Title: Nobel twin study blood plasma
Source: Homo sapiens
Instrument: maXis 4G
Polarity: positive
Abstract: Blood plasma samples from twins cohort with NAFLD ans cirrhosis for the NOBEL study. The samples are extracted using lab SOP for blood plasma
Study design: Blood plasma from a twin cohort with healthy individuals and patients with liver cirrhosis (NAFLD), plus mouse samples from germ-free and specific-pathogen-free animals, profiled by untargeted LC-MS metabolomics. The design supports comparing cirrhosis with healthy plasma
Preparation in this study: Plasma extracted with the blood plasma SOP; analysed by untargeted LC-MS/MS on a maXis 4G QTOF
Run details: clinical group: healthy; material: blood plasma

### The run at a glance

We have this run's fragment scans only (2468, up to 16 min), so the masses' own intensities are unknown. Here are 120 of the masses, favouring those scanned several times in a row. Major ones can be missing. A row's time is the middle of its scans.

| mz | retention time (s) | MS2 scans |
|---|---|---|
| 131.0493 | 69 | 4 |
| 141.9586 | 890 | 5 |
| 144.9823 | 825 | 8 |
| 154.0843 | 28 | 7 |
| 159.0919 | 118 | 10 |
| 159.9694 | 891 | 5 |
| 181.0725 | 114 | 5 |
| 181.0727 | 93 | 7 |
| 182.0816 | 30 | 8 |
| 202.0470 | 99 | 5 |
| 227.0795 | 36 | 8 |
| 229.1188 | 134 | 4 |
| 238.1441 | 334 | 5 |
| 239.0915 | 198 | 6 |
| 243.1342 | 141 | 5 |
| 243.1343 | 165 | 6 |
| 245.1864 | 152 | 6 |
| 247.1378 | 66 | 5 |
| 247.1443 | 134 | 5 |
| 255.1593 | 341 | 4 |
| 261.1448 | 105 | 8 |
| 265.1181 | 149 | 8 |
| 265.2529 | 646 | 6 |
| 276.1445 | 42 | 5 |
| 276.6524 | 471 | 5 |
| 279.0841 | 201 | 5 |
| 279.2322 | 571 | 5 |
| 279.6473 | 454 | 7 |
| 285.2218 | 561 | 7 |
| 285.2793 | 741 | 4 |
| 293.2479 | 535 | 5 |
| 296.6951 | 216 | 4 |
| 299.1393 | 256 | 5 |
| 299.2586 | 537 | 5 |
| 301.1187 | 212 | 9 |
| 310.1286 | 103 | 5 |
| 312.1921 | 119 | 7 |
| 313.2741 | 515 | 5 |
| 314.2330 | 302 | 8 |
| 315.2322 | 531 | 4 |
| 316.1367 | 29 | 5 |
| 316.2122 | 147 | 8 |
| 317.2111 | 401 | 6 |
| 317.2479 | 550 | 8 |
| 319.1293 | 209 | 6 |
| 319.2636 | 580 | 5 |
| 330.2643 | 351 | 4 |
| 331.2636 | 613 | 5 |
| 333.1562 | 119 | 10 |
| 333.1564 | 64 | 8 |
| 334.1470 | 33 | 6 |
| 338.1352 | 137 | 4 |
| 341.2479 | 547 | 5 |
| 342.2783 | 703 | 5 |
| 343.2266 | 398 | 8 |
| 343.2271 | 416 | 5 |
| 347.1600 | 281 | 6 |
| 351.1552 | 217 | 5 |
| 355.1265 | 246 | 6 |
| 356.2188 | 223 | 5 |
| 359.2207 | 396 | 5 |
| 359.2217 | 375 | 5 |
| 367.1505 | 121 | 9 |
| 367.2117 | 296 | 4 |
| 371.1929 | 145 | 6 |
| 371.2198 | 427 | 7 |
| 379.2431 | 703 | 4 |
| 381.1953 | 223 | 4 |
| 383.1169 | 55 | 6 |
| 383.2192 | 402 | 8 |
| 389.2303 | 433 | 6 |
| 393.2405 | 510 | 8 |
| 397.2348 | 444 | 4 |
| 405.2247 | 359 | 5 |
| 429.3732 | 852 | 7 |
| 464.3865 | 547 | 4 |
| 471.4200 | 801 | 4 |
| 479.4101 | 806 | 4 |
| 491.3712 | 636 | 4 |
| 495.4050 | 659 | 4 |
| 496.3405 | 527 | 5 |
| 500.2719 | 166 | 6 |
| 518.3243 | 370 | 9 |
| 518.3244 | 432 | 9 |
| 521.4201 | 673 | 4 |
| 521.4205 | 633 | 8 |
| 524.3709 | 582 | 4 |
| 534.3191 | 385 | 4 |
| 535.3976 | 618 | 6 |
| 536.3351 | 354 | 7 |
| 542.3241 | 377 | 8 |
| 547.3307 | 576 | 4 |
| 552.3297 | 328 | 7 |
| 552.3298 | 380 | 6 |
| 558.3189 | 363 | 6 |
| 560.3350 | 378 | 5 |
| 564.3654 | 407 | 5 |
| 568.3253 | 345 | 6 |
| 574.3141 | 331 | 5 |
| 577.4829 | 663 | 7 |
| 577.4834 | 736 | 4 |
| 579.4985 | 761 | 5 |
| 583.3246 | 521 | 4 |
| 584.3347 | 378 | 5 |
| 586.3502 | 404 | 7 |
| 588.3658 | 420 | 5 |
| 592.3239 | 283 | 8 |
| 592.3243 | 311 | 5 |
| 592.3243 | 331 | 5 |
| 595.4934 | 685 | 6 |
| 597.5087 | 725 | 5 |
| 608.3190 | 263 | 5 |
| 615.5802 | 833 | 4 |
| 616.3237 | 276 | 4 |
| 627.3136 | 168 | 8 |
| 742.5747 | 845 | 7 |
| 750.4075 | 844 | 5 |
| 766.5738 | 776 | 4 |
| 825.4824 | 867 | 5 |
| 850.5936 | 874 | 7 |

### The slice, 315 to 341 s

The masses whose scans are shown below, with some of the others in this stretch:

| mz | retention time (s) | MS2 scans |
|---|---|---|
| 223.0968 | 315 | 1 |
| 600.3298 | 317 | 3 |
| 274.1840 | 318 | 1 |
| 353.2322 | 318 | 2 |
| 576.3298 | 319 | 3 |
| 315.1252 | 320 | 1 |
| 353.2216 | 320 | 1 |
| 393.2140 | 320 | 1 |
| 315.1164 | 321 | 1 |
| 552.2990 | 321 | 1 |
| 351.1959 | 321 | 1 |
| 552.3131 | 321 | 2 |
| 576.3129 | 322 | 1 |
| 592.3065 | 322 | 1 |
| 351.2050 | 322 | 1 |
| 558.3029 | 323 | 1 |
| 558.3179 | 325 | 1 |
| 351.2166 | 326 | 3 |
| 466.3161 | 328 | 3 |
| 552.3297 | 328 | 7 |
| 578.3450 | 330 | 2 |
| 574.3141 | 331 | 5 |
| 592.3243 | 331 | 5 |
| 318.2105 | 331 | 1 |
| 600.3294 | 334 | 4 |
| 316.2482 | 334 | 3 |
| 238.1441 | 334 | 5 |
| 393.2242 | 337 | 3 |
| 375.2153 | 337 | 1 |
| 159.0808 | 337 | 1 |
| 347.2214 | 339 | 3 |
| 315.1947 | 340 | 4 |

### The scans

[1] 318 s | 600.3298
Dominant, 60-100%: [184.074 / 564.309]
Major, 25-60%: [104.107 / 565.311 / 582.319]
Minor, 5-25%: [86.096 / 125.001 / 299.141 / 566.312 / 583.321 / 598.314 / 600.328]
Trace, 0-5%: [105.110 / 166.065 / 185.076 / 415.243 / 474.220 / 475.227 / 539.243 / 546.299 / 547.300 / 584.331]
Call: Lipid LPC 22:6;O2 (C30H50NO9P, [M+H]+); chains and positions are not fixed.
Annotated peaks:
86.096 C5H12N+
104.107 C5H14NO+
125.001 C2H6O4P+
184.074 C5H15NO4P+
299.141 C15H24O4P+
546.299 C30H45NO6P+ (3 H2O lost)
564.309 C30H47NO7P+ (2 H2O lost)
582.319 C30H49NO8P+ (H2O lost)
600.328 precursor

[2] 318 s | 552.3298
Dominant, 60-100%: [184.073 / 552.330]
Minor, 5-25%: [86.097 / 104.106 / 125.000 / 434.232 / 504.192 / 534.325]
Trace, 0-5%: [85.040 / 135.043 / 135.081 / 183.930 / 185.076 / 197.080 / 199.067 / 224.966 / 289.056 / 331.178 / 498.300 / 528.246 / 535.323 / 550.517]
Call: Composition C26H51NO9P+; not identified further.
Annotated peaks:
86.097 C5H12N+
125.000 C2H6O4P+
184.073 C5H15NO4P+
197.080 C10H13O4+
434.232 C20H37NO7P+
552.330 precursor

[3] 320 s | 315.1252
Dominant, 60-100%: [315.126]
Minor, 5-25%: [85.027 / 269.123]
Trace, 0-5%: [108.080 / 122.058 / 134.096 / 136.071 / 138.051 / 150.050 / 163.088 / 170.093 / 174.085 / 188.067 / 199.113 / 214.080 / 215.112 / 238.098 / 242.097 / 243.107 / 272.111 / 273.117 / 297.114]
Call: Neutral losses: H2O to 297.114. By mass alone: 134.096 C9H12N+, 108.080 C7H10N+. No formula scored well. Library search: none.

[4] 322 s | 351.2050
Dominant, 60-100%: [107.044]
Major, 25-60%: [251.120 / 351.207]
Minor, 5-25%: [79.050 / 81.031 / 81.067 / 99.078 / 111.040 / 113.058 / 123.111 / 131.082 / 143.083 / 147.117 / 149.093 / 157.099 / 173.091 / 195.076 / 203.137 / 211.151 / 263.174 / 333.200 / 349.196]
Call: By mass alone: 149.093 C5H13N2O3+, 147.117 C11H15+, 131.082 C5H11N2O2+. No formula scored well. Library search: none.

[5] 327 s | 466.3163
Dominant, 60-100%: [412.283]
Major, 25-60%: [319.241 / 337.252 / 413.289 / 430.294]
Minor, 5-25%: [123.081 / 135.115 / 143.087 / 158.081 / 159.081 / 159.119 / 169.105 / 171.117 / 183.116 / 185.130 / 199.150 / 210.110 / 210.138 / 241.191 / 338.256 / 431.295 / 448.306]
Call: Composition C26H44NO6+; not identified further.
Annotated peaks:
123.081 C8H11O+
143.087 C11H11+
158.081 C7H12NO3+
159.081 C11H11O+
171.117 C13H15+
337.252 C24H33O+
412.283 C23H40O6+•
413.289 C23H41O6+ (C3H3N lost)
448.306 C26H42NO5+ (H2O lost)

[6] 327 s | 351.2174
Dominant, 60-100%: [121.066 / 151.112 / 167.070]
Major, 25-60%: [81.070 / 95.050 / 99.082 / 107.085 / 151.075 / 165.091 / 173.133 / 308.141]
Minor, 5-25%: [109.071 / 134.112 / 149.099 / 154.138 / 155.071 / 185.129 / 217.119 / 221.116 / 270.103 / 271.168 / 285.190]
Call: Ion C20H31O5+, likely [M+H]+ of C20H30O5; structure open.

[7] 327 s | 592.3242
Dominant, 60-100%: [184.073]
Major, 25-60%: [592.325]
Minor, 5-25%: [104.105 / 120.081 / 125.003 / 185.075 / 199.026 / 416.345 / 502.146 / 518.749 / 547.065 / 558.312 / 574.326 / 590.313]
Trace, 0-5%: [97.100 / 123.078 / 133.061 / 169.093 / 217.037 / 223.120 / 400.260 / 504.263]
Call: Ion C28H51NO10P+, likely [M+H]+ of C28H50NO10P; structure open.
Ranked candidates for C28H50NO10P [M+H]+:
2-(prostaglandin H2)-glycero-3-phosphocholine, CCCCCC(O)C=CC1C2CC(OO2)C1CC=CCCCC(=O)OC(CO)COP(=O)([O-])OCC[N+](C)(C)C: 0.39
2-(prostaglandin E2)-glycero-3-phosphocholine, CCCCCC(O)C=CC1C(O)CC(=O)C1CC=CCCCC(=O)OC(CO)COP(=O)([O-])OCC[N+](C)(C)C: 0.25
other: 0.36
Annotated peaks:
120.081 C8H10N+
184.073 C5H15NO4P+
400.260 C21H39NO4P+
592.325 precursor

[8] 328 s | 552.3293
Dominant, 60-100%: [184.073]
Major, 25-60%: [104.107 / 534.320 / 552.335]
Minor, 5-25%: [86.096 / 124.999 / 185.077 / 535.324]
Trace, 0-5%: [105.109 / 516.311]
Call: By mass alone: 104.107 C5H14NO+, 86.096 C5H12N+. Often a marker: 104.107 (choline); isomers are possible. No formula scored well. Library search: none.

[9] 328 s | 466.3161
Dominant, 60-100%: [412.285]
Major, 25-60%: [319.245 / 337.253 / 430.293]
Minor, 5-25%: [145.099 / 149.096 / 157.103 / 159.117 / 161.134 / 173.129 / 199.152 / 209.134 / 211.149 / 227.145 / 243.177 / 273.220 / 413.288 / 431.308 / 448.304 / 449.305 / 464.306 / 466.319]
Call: [M+H]+ of C26H43NO6; probably glycocholic acid, CC(CCC(=O)NCC(=O)O)C1CCC2C3C(O)CC4CC(O)CCC4(C)C3CC(O)C12C or a near isomer.

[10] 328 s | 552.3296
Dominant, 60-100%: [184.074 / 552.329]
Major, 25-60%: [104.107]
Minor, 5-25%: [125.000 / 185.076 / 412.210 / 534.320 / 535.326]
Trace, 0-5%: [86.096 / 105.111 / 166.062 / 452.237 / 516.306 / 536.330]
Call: Tentatively the lipid LPC 18:2;O2 (C26H50NO9P, [M+H]+).
Annotated peaks:
86.096 C5H12N+
104.107 C5H14NO+
125.000 C2H6O4P+
184.074 C5H15NO4P+
412.210 C17H35NO8P+
534.320 C26H49NO8P+ (H2O lost)
552.329 precursor

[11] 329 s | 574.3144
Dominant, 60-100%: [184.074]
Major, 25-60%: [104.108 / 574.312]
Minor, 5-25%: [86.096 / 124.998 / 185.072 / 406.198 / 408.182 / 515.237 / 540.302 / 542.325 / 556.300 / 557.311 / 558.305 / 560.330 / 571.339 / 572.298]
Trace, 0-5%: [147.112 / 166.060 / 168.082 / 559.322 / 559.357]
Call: Elutes with scan 7, and together they fit one molecule, C28H50NO10P, as [M+H]+ there and [M+H-H2O]+ here. That would make the ion C28H49NO9P+.
Ranked candidates for C28H50NO10P [M+H-H2O]+:
2-(prostaglandin E2)-glycero-3-phosphocholine, CCCCCC(O)C=CC1C(O)CC(=O)C1CC=CCCCC(=O)OC(CO)COP(=O)([O-])OCC[N+](C)(C)C: 0.18
2-(prostaglandin H2)-glycero-3-phosphocholine, CCCCCC(O)C=CC1C2CC(OO2)C1CC=CCCCC(=O)OC(CO)COP(=O)([O-])OCC[N+](C)(C)C: 0.17
other: 0.65
Annotated peaks:
86.096 C5H12N+
104.108 C5H14NO+
184.074 C5H15NO4P+
406.198 C18H33NO7P+
574.312 precursor

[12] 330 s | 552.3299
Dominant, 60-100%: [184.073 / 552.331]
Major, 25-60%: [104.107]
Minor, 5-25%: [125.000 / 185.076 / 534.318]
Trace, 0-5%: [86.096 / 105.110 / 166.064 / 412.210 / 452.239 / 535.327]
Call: Tentatively the lipid LPC 18:2;O2 (C26H50NO9P, [M+H]+).
Annotated peaks:
86.096 C5H12N+
104.107 C5H14NO+
125.000 C2H6O4P+
184.073 C5H15NO4P+
534.318 C26H49NO8P+ (H2O lost)
552.331 precursor

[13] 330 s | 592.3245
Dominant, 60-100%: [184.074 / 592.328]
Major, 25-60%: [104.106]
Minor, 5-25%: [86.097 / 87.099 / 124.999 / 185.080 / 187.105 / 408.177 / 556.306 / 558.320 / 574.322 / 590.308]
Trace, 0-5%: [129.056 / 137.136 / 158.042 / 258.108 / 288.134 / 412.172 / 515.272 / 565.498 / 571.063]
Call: Ion C28H51NO10P+, likely [M+H]+ of C28H50NO10P; structure open.
Ranked candidates for C28H50NO10P [M+H]+:
2-(prostaglandin E2)-glycero-3-phosphocholine, CCCCCC(O)C=CC1C(O)CC(=O)C1CC=CCCCC(=O)OC(CO)COP(=O)([O-])OCC[N+](C)(C)C: 0.25
2-(prostaglandin H2)-glycero-3-phosphocholine, CCCCCC(O)C=CC1C2CC(OO2)C1CC=CCCCC(=O)OC(CO)COP(=O)([O-])OCC[N+](C)(C)C: 0.20
other: 0.55
Annotated peaks:
86.097 C5H12N+
104.106 C5H14NO+
124.999 C2H6O4P+
184.074 C5H15NO4P+
185.080 C9H13O4+
592.328 precursor

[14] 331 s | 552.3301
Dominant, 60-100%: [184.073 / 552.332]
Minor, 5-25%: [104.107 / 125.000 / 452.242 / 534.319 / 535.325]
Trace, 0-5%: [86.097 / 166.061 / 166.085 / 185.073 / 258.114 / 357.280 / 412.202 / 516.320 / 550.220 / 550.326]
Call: Tentatively the lipid LPC 18:2;O2 (C26H50NO9P, [M+H]+).
Annotated peaks:
86.097 C5H12N+
104.107 C5H14NO+
125.000 C2H6O4P+
184.073 C5H15NO4P+
452.242 C20H39NO8P+
534.319 C26H49NO8P+ (H2O lost)

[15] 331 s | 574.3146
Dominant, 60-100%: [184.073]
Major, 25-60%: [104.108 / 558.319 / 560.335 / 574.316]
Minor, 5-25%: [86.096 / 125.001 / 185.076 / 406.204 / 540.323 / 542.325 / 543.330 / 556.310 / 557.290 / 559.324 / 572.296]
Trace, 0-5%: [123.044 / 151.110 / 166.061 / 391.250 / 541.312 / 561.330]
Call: Comes out with scan 7, and the two masses fit one molecule, C28H50NO10P, as [M+H]+ there and [M+H-H2O]+ here. The ion is then C28H49NO9P+.
Ranked candidates for C28H50NO10P [M+H-H2O]+:
2-(prostaglandin E2)-glycero-3-phosphocholine, CCCCCC(O)C=CC1C(O)CC(=O)C1CC=CCCCC(=O)OC(CO)COP(=O)([O-])OCC[N+](C)(C)C: 0.18
2-(prostaglandin H2)-glycero-3-phosphocholine, CCCCCC(O)C=CC1C2CC(OO2)C1CC=CCCCC(=O)OC(CO)COP(=O)([O-])OCC[N+](C)(C)C: 0.17
other: 0.65
Annotated peaks:
86.096 C5H12N+
104.108 C5H14NO+
125.001 C2H6O4P+
184.073 C5H15NO4P+
574.316 precursor

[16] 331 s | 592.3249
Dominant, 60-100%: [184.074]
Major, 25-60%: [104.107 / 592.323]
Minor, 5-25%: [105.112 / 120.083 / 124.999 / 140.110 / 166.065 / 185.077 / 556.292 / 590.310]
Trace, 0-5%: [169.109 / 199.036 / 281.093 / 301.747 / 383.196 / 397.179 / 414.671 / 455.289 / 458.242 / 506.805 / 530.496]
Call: Ion C28H51NO10P+, likely [M+H]+ of C28H50NO10P; structure open.
Ranked candidates for C28H50NO10P [M+H]+:
2-(prostaglandin H2)-glycero-3-phosphocholine, CCCCCC(O)C=CC1C2CC(OO2)C1CC=CCCCC(=O)OC(CO)COP(=O)([O-])OCC[N+](C)(C)C: 0.35
2-(prostaglandin E2)-glycero-3-phosphocholine, CCCCCC(O)C=CC1C(O)CC(=O)C1CC=CCCCC(=O)OC(CO)COP(=O)([O-])OCC[N+](C)(C)C: 0.34
other: 0.31
Annotated peaks:
104.107 C5H14NO+
166.065 C12H8N+
184.074 C5H15NO4P+
199.036 C5H12O6P+
281.093 C14H18O4P+
592.323 precursor

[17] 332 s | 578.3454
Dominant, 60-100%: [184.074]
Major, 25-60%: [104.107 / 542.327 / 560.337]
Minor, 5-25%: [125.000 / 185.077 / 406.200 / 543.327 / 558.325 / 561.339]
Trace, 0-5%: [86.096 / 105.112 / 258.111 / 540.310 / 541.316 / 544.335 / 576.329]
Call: Probably PC 20:2;O, C28H52NO9P, as [M+H]+.
Annotated peaks:
86.096 C5H12N+
104.107 C5H14NO+
125.000 C2H6O4P+
184.074 C5H15NO4P+
406.200 C18H33NO7P+
560.337 C28H51NO8P+ (H2O lost)

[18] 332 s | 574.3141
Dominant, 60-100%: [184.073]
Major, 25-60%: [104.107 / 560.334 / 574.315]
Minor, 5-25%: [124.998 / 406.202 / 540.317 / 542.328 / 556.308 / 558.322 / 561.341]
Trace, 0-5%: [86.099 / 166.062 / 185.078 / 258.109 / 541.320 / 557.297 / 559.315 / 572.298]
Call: Appears at about the same time as scan 7, and the two masses fit one molecule, C28H50NO10P, as [M+H]+ there and [M+H-H2O]+ here. The ion is then C28H49NO9P+.
Ranked candidates for C28H50NO10P [M+H-H2O]+:
2-(prostaglandin E2)-glycero-3-phosphocholine, CCCCCC(O)C=CC1C(O)CC(=O)C1CC=CCCCC(=O)OC(CO)COP(=O)([O-])OCC[N+](C)(C)C: 0.18
2-(prostaglandin H2)-glycero-3-phosphocholine, CCCCCC(O)C=CC1C2CC(OO2)C1CC=CCCCC(=O)OC(CO)COP(=O)([O-])OCC[N+](C)(C)C: 0.17
other: 0.65
Annotated peaks:
104.107 C5H14NO+
166.062 C5H13NO3P+
184.073 C5H15NO4P+
574.315 precursor

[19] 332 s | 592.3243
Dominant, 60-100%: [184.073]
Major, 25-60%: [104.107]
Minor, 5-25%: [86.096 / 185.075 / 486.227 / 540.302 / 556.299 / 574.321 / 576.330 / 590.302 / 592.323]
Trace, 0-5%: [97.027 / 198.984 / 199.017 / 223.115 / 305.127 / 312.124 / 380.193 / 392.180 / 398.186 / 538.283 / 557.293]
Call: Ion C28H51NO10P+, likely [M+H]+ of C28H50NO10P; structure open.
Ranked candidates for C28H50NO10P [M+H]+:
2-(prostaglandin H2)-glycero-3-phosphocholine, CCCCCC(O)C=CC1C2CC(OO2)C1CC=CCCCC(=O)OC(CO)COP(=O)([O-])OCC[N+](C)(C)C: 0.39
2-(prostaglandin E2)-glycero-3-phosphocholine, CCCCCC(O)C=CC1C(O)CC(=O)C1CC=CCCCC(=O)OC(CO)COP(=O)([O-])OCC[N+](C)(C)C: 0.36
other: 0.25
Annotated peaks:
86.096 C5H12N+
104.107 C5H14NO+
184.073 C5H15NO4P+
592.323 precursor

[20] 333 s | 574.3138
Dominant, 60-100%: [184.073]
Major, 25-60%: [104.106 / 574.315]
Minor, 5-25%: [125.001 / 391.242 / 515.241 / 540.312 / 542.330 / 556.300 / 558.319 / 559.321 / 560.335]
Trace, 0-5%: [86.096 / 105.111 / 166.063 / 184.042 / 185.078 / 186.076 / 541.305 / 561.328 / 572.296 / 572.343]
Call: Comes out with scan 7, and the two masses fit one molecule, C28H50NO10P, as [M+H]+ there and [M+H-H2O]+ here. The ion is then C28H49NO9P+.
Ranked candidates for C28H50NO10P [M+H-H2O]+:
2-(prostaglandin E2)-glycero-3-phosphocholine, CCCCCC(O)C=CC1C(O)CC(=O)C1CC=CCCCC(=O)OC(CO)COP(=O)([O-])OCC[N+](C)(C)C: 0.18
2-(prostaglandin H2)-glycero-3-phosphocholine, CCCCCC(O)C=CC1C2CC(OO2)C1CC=CCCCC(=O)OC(CO)COP(=O)([O-])OCC[N+](C)(C)C: 0.17
other: 0.65
Annotated peaks:
104.106 C5H14NO+
125.001 C2H6O4P+
184.073 C5H15NO4P+
515.241 C25H40O9P+ (C3H9N lost)
574.315 precursor

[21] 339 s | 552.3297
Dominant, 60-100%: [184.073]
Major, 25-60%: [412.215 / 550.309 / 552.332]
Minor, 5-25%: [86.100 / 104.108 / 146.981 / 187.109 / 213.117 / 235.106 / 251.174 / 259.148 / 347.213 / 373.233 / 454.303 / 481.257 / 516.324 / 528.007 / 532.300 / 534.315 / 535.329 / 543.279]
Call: Best ion formula, uncertain: C26H51NO9P+.

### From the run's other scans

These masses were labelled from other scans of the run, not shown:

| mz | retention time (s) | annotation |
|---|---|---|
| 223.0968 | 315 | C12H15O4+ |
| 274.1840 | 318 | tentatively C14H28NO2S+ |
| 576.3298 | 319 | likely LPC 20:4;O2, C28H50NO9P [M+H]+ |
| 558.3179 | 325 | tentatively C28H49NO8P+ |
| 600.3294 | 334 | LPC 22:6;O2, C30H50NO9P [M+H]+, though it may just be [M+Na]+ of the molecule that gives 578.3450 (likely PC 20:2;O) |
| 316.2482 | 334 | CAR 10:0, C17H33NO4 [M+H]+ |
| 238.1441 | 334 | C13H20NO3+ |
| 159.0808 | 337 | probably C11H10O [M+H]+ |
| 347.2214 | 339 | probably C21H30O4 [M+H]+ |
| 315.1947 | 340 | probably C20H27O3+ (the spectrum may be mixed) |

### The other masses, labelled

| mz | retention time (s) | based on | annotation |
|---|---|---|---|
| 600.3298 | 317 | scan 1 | LPC 22:6;O2, C30H50NO9P [M+H]+ |
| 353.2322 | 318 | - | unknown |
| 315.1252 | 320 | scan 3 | unknown |
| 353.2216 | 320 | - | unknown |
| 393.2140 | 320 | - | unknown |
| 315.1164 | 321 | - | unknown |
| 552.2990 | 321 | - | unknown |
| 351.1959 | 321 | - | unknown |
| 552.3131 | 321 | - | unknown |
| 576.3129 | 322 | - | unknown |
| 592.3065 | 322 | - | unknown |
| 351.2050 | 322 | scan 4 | unknown |
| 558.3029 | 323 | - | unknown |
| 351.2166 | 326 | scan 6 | probably C20H30O5 [M+H]+ |
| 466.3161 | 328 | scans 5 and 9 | likely glycocholic acid or an isomer, C26H43NO6 [M+H]+ |
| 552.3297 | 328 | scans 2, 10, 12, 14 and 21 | tentatively LPC 18:2;O2, C26H50NO9P [M+H]+ |
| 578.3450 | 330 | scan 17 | likely PC 20:2;O, C28H52NO9P [M+H]+ |
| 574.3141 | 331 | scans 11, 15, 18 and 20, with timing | probably [M+H-H2O]+ of the molecule that gives 592.3243 (C28H50NO10P) |
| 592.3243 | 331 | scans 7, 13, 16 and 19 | probably C28H50NO10P [M+H]+ |
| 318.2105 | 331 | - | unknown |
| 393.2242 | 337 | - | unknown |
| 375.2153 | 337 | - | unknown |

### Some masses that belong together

- At 331 s, 2 masses probably come from one molecule, C28H50NO10P: 592.3243 [M+H]+ and 574.3141 [M+H-H2O]+.